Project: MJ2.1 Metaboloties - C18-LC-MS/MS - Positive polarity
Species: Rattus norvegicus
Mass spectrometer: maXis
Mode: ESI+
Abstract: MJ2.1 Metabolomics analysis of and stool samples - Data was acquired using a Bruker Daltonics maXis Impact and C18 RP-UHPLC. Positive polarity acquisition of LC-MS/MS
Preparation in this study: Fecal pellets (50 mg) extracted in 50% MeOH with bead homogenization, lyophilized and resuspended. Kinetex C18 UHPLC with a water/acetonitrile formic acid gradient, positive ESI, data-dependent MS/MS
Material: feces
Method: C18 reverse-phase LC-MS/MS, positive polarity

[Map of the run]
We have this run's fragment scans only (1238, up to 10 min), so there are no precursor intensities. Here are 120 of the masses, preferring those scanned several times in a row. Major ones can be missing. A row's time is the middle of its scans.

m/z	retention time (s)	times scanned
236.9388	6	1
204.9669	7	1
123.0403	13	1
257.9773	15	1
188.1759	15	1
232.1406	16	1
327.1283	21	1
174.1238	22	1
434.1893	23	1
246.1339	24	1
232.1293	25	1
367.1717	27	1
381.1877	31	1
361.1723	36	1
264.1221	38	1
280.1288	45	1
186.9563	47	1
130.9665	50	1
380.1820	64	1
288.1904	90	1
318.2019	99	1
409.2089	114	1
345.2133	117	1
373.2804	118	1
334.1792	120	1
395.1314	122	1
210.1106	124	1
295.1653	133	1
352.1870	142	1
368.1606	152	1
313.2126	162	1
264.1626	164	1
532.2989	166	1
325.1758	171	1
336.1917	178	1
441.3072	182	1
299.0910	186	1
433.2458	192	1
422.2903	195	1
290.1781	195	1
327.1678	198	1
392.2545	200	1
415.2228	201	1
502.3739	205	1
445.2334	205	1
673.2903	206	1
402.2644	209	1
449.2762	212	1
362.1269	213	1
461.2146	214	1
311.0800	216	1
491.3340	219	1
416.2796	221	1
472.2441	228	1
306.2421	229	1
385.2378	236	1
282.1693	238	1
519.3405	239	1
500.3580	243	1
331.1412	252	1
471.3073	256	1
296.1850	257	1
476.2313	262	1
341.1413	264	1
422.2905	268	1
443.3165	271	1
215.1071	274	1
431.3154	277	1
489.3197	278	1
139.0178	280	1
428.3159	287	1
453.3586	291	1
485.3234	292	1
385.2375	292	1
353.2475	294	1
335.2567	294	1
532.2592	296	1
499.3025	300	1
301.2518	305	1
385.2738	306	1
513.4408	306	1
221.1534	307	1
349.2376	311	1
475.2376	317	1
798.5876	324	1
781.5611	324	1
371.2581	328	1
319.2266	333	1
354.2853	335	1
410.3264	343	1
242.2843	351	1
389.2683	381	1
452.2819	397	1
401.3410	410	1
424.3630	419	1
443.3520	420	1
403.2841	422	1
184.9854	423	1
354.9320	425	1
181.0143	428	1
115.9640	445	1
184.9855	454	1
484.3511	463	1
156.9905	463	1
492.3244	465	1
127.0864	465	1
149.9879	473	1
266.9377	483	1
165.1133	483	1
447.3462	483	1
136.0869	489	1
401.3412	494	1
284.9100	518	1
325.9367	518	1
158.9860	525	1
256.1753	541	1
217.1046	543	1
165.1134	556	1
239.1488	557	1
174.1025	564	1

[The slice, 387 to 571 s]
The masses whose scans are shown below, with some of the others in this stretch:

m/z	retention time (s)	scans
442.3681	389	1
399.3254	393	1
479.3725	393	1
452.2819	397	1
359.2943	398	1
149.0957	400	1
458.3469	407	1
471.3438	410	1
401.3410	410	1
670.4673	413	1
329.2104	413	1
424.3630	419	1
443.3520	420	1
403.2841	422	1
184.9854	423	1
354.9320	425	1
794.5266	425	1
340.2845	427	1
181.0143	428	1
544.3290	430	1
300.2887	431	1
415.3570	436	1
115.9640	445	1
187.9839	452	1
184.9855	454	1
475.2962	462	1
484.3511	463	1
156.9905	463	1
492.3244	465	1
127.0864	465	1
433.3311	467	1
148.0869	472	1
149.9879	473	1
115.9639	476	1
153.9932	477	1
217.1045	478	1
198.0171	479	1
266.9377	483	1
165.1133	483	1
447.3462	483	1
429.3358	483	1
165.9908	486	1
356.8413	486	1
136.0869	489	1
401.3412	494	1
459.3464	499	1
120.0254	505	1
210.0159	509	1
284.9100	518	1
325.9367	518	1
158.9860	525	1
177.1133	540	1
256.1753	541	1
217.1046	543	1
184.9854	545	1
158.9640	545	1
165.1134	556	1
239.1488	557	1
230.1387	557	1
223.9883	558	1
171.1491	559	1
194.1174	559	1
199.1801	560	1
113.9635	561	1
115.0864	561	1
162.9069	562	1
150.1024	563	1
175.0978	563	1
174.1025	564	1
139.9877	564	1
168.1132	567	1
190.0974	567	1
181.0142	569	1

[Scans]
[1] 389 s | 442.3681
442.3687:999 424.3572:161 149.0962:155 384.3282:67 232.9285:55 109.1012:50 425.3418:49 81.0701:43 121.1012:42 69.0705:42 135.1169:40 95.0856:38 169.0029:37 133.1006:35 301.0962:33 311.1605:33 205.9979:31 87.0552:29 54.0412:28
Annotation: Tentative composition C29H48NO2+.
Ranked candidates for C29H47NO2 [M+H]+:
- CC1CCC2(C)CCC3(C)C(=CC(=O)C4C5(C)CCC(O)C(C)(N)C5CCC43C)C2C1C 0.12
- other 0.88
Fragment ions:
- m/z 442.3687 C29H48NO2+ precursor
- m/z 425.3418 C29H45O2+ (NH3 lost)
- m/z 424.3572 C29H46NO+ (H2O lost)
- m/z 149.0962 C10H13O+
- m/z 135.1169 C10H15+
- m/z 133.1006 C10H13+
- m/z 121.1012 C9H13+
- m/z 109.1012 C8H13+
- m/z 95.0856 C7H11+
- m/z 81.0701 C6H9+
- m/z 69.0705 C5H9+

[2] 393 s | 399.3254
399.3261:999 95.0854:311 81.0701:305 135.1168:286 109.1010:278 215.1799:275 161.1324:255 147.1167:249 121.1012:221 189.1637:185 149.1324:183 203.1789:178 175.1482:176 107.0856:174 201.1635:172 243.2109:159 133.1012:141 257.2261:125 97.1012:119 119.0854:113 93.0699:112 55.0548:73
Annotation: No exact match. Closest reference: ChenoDeoxyCholic acid, CC(CCC(=O)O)C1CCC2C3C(O)CC4CC(O)CCC4(C)C3CCC12C ([M+H-2H2O]+ 357.2788), shifted by +42.0470 (+C3H6). Ion formula C27H43O2+. The link is tentative.
Fragment ions:
- m/z 399.3261 C27H43O2+ precursor
- m/z 257.2261 C19H29+
- m/z 243.2109 C18H27+
- m/z 215.1799 C16H23+
- m/z 203.1789 C15H23+
- m/z 201.1635 C15H21+
- m/z 189.1637 C14H21+
- m/z 175.1482 C13H19+
- m/z 161.1324 C12H17+
- m/z 149.1324 C11H17+
- m/z 147.1167 C11H15+
- m/z 135.1168 C10H15+
- m/z 133.1012 C10H13+
- m/z 121.1012 C9H13+
- m/z 119.0854 C9H11+
- m/z 109.1010 C8H13+
- m/z 107.0856 C8H11+
- m/z 97.1012 C7H13+
- m/z 95.0854 C7H11+
- m/z 93.0699 C7H9+
- m/z 81.0701 C6H9+
- m/z 55.0548 C4H7+

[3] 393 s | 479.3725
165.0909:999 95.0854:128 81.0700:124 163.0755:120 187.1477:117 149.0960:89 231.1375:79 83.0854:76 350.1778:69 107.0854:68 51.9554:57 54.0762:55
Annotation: C29H51O5+; most likely C29H50O5 as [M+H]+. No structure assigned.
Ranked candidates for C29H50O5 [M+H]+:
- Cc1c(C)c2c(c(C)c1O)CCC(C)(CCCC(CO)CCCC(CO)CCCC(C)CO)O2 0.13
- CCC(O)C(O)CCC(C)(O)CCCC(C)CCCC1(C)CCc2c(C)c(O)c(C)c(C)c2O1 0.06
- Cc1c(C)c2c(c(C)c1O)CCC(C)(CCCC(C)CCCC(C)(O)CCC(O)C(C)(C)O)O2 0.05
- other 0.76
Fragment ions:
- m/z 231.1375 C15H19O2+
- m/z 187.1477 C14H19+
- m/z 165.0909 C10H13O2+
- m/z 163.0755 C10H11O2+
- m/z 149.0960 C10H13O+
- m/z 107.0854 C8H11+
- m/z 95.0854 C7H11+
- m/z 83.0854 C6H11+
- m/z 81.0700 C6H9+

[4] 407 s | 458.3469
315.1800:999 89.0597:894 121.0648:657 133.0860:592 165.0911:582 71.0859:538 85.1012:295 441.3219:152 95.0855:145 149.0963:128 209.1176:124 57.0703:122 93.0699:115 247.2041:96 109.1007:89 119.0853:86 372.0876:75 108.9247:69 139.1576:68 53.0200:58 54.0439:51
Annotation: Composition C25H48NO6+; not identified further.
Fragment ions:
- m/z 441.3219 C25H45O6+ (NH3 lost)
- m/z 315.1800 C16H27O6+
- m/z 209.1176 C12H17O3+
- m/z 165.0911 C10H13O2+
- m/z 149.0963 C10H13O+
- m/z 121.0648 C8H9O+
- m/z 119.0853 C9H11+
- m/z 109.1007 C8H13+
- m/z 95.0855 C7H11+
- m/z 93.0699 C7H9+
- m/z 85.1012 C6H13+
- m/z 71.0859 C5H11+
- m/z 57.0703 C4H9+

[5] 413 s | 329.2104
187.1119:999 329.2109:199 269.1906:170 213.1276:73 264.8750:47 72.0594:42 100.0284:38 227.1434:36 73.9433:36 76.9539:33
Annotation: C21H29O3+; most likely C21H28O3 as [M+H]+. No structure assigned.
Ranked candidates for C21H28O3 [M+H]+:
- methyl 7-oxodehydroabietate, COC(=O)C1(C)CCCC2(C)c3ccc(C(C)C)cc3C(=O)CC12 0.49
- COC(=O)C1(C)CCCC2(C)c3cc(O)c(C(C)C)cc3C=CC12 0.14
- C=C(C)c1cc(O)cc2c1CCC1C(C)(C(=O)OC)CCCC21C 0.06
- other 0.31
Fragment ions:
- m/z 329.2109 C21H29O3+ precursor
- m/z 269.1906 C19H25O+ (C2H4O2 lost)
- m/z 213.1276 C15H17O+
- m/z 187.1119 C13H15O+

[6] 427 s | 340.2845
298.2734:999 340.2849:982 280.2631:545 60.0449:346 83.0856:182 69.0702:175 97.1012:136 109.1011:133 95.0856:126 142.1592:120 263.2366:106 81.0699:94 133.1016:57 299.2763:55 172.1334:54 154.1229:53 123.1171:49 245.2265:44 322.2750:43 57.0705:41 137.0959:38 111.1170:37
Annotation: C20H38NO3+; most likely C20H37NO3 as [M+H]+. No structure assigned.
Fragment ions:
- m/z 340.2849 C20H38NO3+ precursor
- m/z 322.2750 C20H36NO2+ (H2O lost)
- m/z 298.2734 C18H36NO2+ (C2H2O lost)
- m/z 280.2631 C18H34NO+ (C2H4O2 lost)
- m/z 263.2366 C18H31O+ (C2H7NO2 lost)
- m/z 245.2265 C18H29+
- m/z 172.1334 C9H18NO2+
- m/z 154.1229 C9H16NO+
- m/z 142.1592 C9H20N+
- m/z 133.1016 C10H13+
- m/z 123.1171 C9H15+
- m/z 109.1011 C8H13+
- m/z 97.1012 C7H13+
- m/z 95.0856 C7H11+
- m/z 83.0856 C6H11+
- m/z 81.0699 C6H9+
- m/z 69.0702 C5H9+
- m/z 60.0449 C2H6NO+
- m/z 57.0705 C4H9+

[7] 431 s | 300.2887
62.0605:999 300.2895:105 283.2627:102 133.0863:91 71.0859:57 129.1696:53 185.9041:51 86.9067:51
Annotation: N-acylethanolamine; NAE 16:0; C18H37NO2; [M+H]+.
Fragment ions:
- m/z 300.2895 C18H38NO2+ precursor
- m/z 283.2627 C18H35O2+ (NH3 lost)
- m/z 71.0859 C5H11+
- m/z 62.0605 C2H8NO+

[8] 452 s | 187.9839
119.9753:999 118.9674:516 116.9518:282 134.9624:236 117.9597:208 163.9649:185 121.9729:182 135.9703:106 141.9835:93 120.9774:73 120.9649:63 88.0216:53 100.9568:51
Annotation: Likely inorganic or metal-containing ion.

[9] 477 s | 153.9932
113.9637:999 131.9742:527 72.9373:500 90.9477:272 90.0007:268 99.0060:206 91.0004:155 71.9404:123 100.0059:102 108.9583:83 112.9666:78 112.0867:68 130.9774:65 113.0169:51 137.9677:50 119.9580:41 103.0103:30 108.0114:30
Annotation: Likely inorganic or metal-containing ion.

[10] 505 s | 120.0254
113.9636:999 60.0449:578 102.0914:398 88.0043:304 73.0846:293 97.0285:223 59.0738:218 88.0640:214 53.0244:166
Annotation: Unknown.

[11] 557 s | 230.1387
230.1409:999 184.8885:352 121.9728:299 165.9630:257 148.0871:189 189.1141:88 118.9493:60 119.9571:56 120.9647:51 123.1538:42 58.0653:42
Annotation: By mass alone: 148.0871 C8H10N3+, 58.0653 C3H8N+.

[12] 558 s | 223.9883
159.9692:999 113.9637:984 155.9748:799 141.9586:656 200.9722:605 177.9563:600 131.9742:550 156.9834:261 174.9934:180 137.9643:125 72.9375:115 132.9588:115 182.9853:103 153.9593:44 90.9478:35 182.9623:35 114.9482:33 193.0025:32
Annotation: Likely inorganic or metal-containing ion.

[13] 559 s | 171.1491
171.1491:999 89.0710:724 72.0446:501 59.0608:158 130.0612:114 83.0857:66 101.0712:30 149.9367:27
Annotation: C9H19N2O+; most likely C9H18N2O as [M+H]+. No structure assigned.
Ranked candidates for C9H18N2O [M+H]+:
- 3-Cyclohexyl-1,1-dimethylurea, CN(C)C(=O)NC1CCCCC1 0.27
- other 0.73
Fragment ions:
- m/z 171.1491 C9H19N2O+ precursor
- m/z 101.0712 C4H9N2O+ (C5H10 lost)
- m/z 89.0710 C3H9N2O+ (C6H10 lost)
- m/z 83.0857 C6H11+ (C3H8N2O lost)
- m/z 72.0446 C3H6NO+ (C6H13N lost)
- m/z 59.0608 C2H7N2+

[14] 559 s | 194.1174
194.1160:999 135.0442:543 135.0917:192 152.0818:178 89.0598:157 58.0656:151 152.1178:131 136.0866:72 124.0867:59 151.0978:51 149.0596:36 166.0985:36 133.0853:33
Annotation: Precursor loses C3H9N to 135.0442. By mass alone: 152.1178 C8H14N3+, 152.0818 C7H10N3O+, 151.0978 C7H11N4+, 136.0866 C7H10N3+, 135.0917 C8H11N2+, 124.0867 C6H10N3+, 89.0598 C4H9O2+, 58.0656 C3H8N+. Commonly read as 89.0598 (polyethylene glycol unit), though other structures fit.

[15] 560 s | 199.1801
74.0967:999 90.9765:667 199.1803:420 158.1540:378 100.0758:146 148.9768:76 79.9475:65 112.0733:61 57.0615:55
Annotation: Tentative composition C11H23N2O+.
Fragment ions:
- m/z 199.1803 C11H23N2O+ precursor
- m/z 158.1540 C9H20NO+ (C2H3N lost)
- m/z 100.0758 C5H10NO+ (C6H13N lost)
- m/z 74.0967 C4H12N+

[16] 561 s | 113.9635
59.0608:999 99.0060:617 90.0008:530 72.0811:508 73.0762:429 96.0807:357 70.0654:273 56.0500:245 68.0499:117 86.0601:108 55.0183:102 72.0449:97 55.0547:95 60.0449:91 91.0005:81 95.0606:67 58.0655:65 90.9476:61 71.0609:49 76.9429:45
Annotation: Unknown.

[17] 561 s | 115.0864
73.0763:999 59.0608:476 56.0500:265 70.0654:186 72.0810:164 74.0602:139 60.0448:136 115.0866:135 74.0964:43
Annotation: C5H11N2O+; most likely C5H10N2O as [M+H]+. No structure assigned.
Ranked candidates for C5H10N2O [M+H]+:
- N-(1-aminopropylidene)acetamide, CCC(N)=NC(C)=O 0.08
- N-ethanimidoyl-N-methylacetamide, CC(=N)N(C)C(C)=O 0.05
- other 0.87
Fragment ions:
- m/z 115.0866 C5H11N2O+ precursor
- m/z 74.0602 C3H8NO+ (C2H3N lost)
- m/z 73.0763 C3H9N2+ (C2H2O lost)
- m/z 72.0810 C4H10N+ (HNCO lost)
- m/z 70.0654 C4H8N+ (CH3NO lost)
- m/z 60.0448 C2H6NO+ (C3H5N lost)
- m/z 59.0608 C2H7N2+ (C3H4O lost)
- m/z 56.0500 C3H6N+ (C2H5NO lost)

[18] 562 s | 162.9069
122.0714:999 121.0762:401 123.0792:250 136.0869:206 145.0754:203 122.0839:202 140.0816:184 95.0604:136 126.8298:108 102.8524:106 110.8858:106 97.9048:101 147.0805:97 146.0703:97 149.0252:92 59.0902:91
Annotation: Not annotated.

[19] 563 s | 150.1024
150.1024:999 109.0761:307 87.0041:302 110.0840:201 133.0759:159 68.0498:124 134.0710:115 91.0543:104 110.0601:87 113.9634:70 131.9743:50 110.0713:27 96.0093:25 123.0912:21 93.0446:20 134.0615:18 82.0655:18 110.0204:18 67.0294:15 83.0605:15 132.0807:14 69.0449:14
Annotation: Tentative composition C8H12N3+.
Fragment ions:
- m/z 150.1024 C8H12N3+ precursor
- m/z 134.0710 C7H8N3+ (CH4 lost)
- m/z 133.0759 C8H9N2+ (NH3 lost)
- m/z 123.0912 C7H11N2+ (HCN lost)
- m/z 110.0713 C5H8N3+ (C3H4 lost)
- m/z 109.0761 C6H9N2+ (C2H3N lost)
- m/z 93.0446 C5H5N2+ (C3H7N lost)
- m/z 91.0543 C7H7+ (CH5N3 lost)
- m/z 83.0605 C4H7N2+ (C4H5N lost)
- m/z 82.0655 C5H8N+ (C3H4N2 lost)
- m/z 69.0449 C3H5N2+ (C5H7N lost)
- m/z 68.0498 C4H6N+ (C4H6N2 lost)
- m/z 67.0294 C3H3N2+ (C5H9N lost)

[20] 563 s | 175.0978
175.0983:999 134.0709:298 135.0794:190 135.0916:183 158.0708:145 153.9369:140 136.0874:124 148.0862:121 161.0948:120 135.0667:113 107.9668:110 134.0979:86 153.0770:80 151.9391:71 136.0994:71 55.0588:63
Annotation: Composition C9H11N4+; not identified further.
Fragment ions:
- m/z 175.0983 C9H11N4+ precursor
- m/z 158.0708 C9H8N3+ (NH3 lost)
- m/z 148.0862 C8H10N3+ (HCN lost)
- m/z 136.0874 C7H10N3+ (C2HN lost)
- m/z 135.0916 C8H11N2+ (CN2 lost)
- m/z 135.0794 C7H9N3+•
- m/z 135.0667 C6H7N4+ (C3H4 lost)
- m/z 134.0709 C7H8N3+ (C2H3N lost)

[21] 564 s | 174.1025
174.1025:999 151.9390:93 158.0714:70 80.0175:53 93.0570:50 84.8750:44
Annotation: Tentative composition C10H12N3+. A better scan would help confirm this.

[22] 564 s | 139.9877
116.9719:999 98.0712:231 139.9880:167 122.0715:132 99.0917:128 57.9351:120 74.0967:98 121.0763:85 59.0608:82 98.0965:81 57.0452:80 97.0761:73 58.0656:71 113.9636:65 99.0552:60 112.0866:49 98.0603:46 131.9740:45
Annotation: Likely nickel adduct ion: NiC4H6N2+.

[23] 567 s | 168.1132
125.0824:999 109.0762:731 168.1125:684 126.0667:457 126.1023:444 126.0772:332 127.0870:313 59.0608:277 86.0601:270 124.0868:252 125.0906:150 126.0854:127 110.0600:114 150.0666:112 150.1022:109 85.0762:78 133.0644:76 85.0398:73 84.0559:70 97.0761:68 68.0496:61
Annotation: Composition C8H14N3O+; not identified further.
Fragment ions:
- m/z 168.1125 C8H14N3O+ precursor
- m/z 150.1022 C8H12N3+ (H2O lost)
- m/z 127.0870 C6H11N2O+ (C2H3N lost)
- m/z 126.1023 C6H12N3+ (C2H2O lost)
- m/z 126.0667 C5H8N3O+ (C3H6 lost)
- m/z 124.0868 C6H10N3+ (C2H4O lost)
- m/z 110.0600 C6H8NO+ (C2H6N2 lost)
- m/z 109.0762 C6H9N2+ (C2H5NO lost)
- m/z 97.0761 C5H9N2+ (C3H5NO lost)
- m/z 86.0601 C4H8NO+ (C4H6N2 lost)
- m/z 85.0762 C4H9N2+ (C4H5NO lost)
- m/z 85.0398 C3H5N2O+ (C5H9N lost)
- m/z 84.0559 C3H6N3+ (C5H8O lost)
- m/z 68.0496 C4H6N+
- m/z 59.0608 C2H7N2+

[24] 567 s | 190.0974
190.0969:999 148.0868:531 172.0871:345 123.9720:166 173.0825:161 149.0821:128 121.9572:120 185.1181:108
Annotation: C10H12N3O+; most likely C10H11N3O as [M+H]+. No structure assigned.
Fragment ions:
- m/z 190.0969 C10H12N3O+ precursor
- m/z 172.0871 C10H10N3+ (H2O lost)
- m/z 148.0868 C8H10N3+ (C2H2O lost)

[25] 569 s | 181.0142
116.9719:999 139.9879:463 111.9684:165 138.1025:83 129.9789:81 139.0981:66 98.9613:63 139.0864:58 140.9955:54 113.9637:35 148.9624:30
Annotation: Likely nickel adduct ion: NiC6H9N3+.

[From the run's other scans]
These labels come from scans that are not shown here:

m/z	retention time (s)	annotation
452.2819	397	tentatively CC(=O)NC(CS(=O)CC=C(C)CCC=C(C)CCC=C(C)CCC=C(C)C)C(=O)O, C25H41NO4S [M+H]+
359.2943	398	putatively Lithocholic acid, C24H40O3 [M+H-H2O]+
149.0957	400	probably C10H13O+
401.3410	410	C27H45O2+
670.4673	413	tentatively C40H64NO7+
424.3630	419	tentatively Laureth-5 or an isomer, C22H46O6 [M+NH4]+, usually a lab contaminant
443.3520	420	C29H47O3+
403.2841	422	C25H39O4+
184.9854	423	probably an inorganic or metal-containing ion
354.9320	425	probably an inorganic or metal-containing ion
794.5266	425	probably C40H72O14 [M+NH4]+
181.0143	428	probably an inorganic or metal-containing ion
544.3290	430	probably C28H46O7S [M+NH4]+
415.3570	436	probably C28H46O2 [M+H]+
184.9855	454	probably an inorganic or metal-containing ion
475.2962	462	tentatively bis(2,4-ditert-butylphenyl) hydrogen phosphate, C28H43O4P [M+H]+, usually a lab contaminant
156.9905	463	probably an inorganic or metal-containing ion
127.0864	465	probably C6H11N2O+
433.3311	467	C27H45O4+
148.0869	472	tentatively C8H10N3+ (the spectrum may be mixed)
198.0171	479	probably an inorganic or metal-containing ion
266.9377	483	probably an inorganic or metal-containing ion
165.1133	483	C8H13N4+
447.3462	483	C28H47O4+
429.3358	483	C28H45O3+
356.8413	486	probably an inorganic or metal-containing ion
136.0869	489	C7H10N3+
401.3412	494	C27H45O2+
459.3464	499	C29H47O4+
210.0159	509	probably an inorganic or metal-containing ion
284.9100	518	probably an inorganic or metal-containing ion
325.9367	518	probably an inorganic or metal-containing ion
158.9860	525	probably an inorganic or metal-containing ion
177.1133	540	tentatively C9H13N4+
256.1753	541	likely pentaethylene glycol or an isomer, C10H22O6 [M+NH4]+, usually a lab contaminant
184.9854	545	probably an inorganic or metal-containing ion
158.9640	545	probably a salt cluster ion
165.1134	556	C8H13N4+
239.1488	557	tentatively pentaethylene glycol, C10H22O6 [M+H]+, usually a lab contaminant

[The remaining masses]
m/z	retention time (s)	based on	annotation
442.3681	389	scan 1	tentatively C29H48NO2+
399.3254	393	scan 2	C27H43O2+
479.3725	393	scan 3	probably C29H50O5 [M+H]+
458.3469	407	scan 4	C25H48NO6+
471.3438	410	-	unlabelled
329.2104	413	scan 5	probably C21H28O3 [M+H]+
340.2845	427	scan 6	probably C20H37NO3 [M+H]+
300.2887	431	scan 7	NAE 16:0, C18H37NO2 [M+H]+
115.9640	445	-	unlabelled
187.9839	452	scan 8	probably an inorganic or metal-containing ion
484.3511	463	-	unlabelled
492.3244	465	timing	probably [M+NH4]+ of the molecule that gives 475.2962 (C28H43O4P), usually a lab contaminant
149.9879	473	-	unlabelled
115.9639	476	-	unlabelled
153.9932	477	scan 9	probably an inorganic or metal-containing ion
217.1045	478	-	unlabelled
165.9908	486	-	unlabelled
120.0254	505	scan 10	unlabelled
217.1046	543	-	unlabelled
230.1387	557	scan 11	unlabelled
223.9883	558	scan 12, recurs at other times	probably an inorganic or metal-containing ion (perhaps background, or a peak's tail)
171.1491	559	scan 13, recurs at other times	probably C9H18N2O [M+H]+ (perhaps background, or a peak's tail)
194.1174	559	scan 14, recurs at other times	unlabelled (perhaps background, or a peak's tail)
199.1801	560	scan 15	tentatively C11H23N2O+
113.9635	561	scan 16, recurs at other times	unlabelled (perhaps background, or a peak's tail)
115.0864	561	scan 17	probably C5H10N2O [M+H]+
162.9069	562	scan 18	unlabelled
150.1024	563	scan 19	tentatively C8H12N3+
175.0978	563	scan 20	C9H11N4+
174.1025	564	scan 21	tentatively C10H12N3+
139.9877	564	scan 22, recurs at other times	probably a nickel adduct ion (perhaps background, or a peak's tail)
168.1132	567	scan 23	C8H14N3O+
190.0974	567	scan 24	probably C10H11N3O [M+H]+
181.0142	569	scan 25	probably a nickel adduct ion

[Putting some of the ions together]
- At 462 s, 2 masses probably come from one molecule, tentatively bis(2,4-ditert-butylphenyl) hydrogen phosphate (C28H43O4P), usually a lab contaminant: 475.2962 [M+H]+ and 492.3244 [M+NH4]+.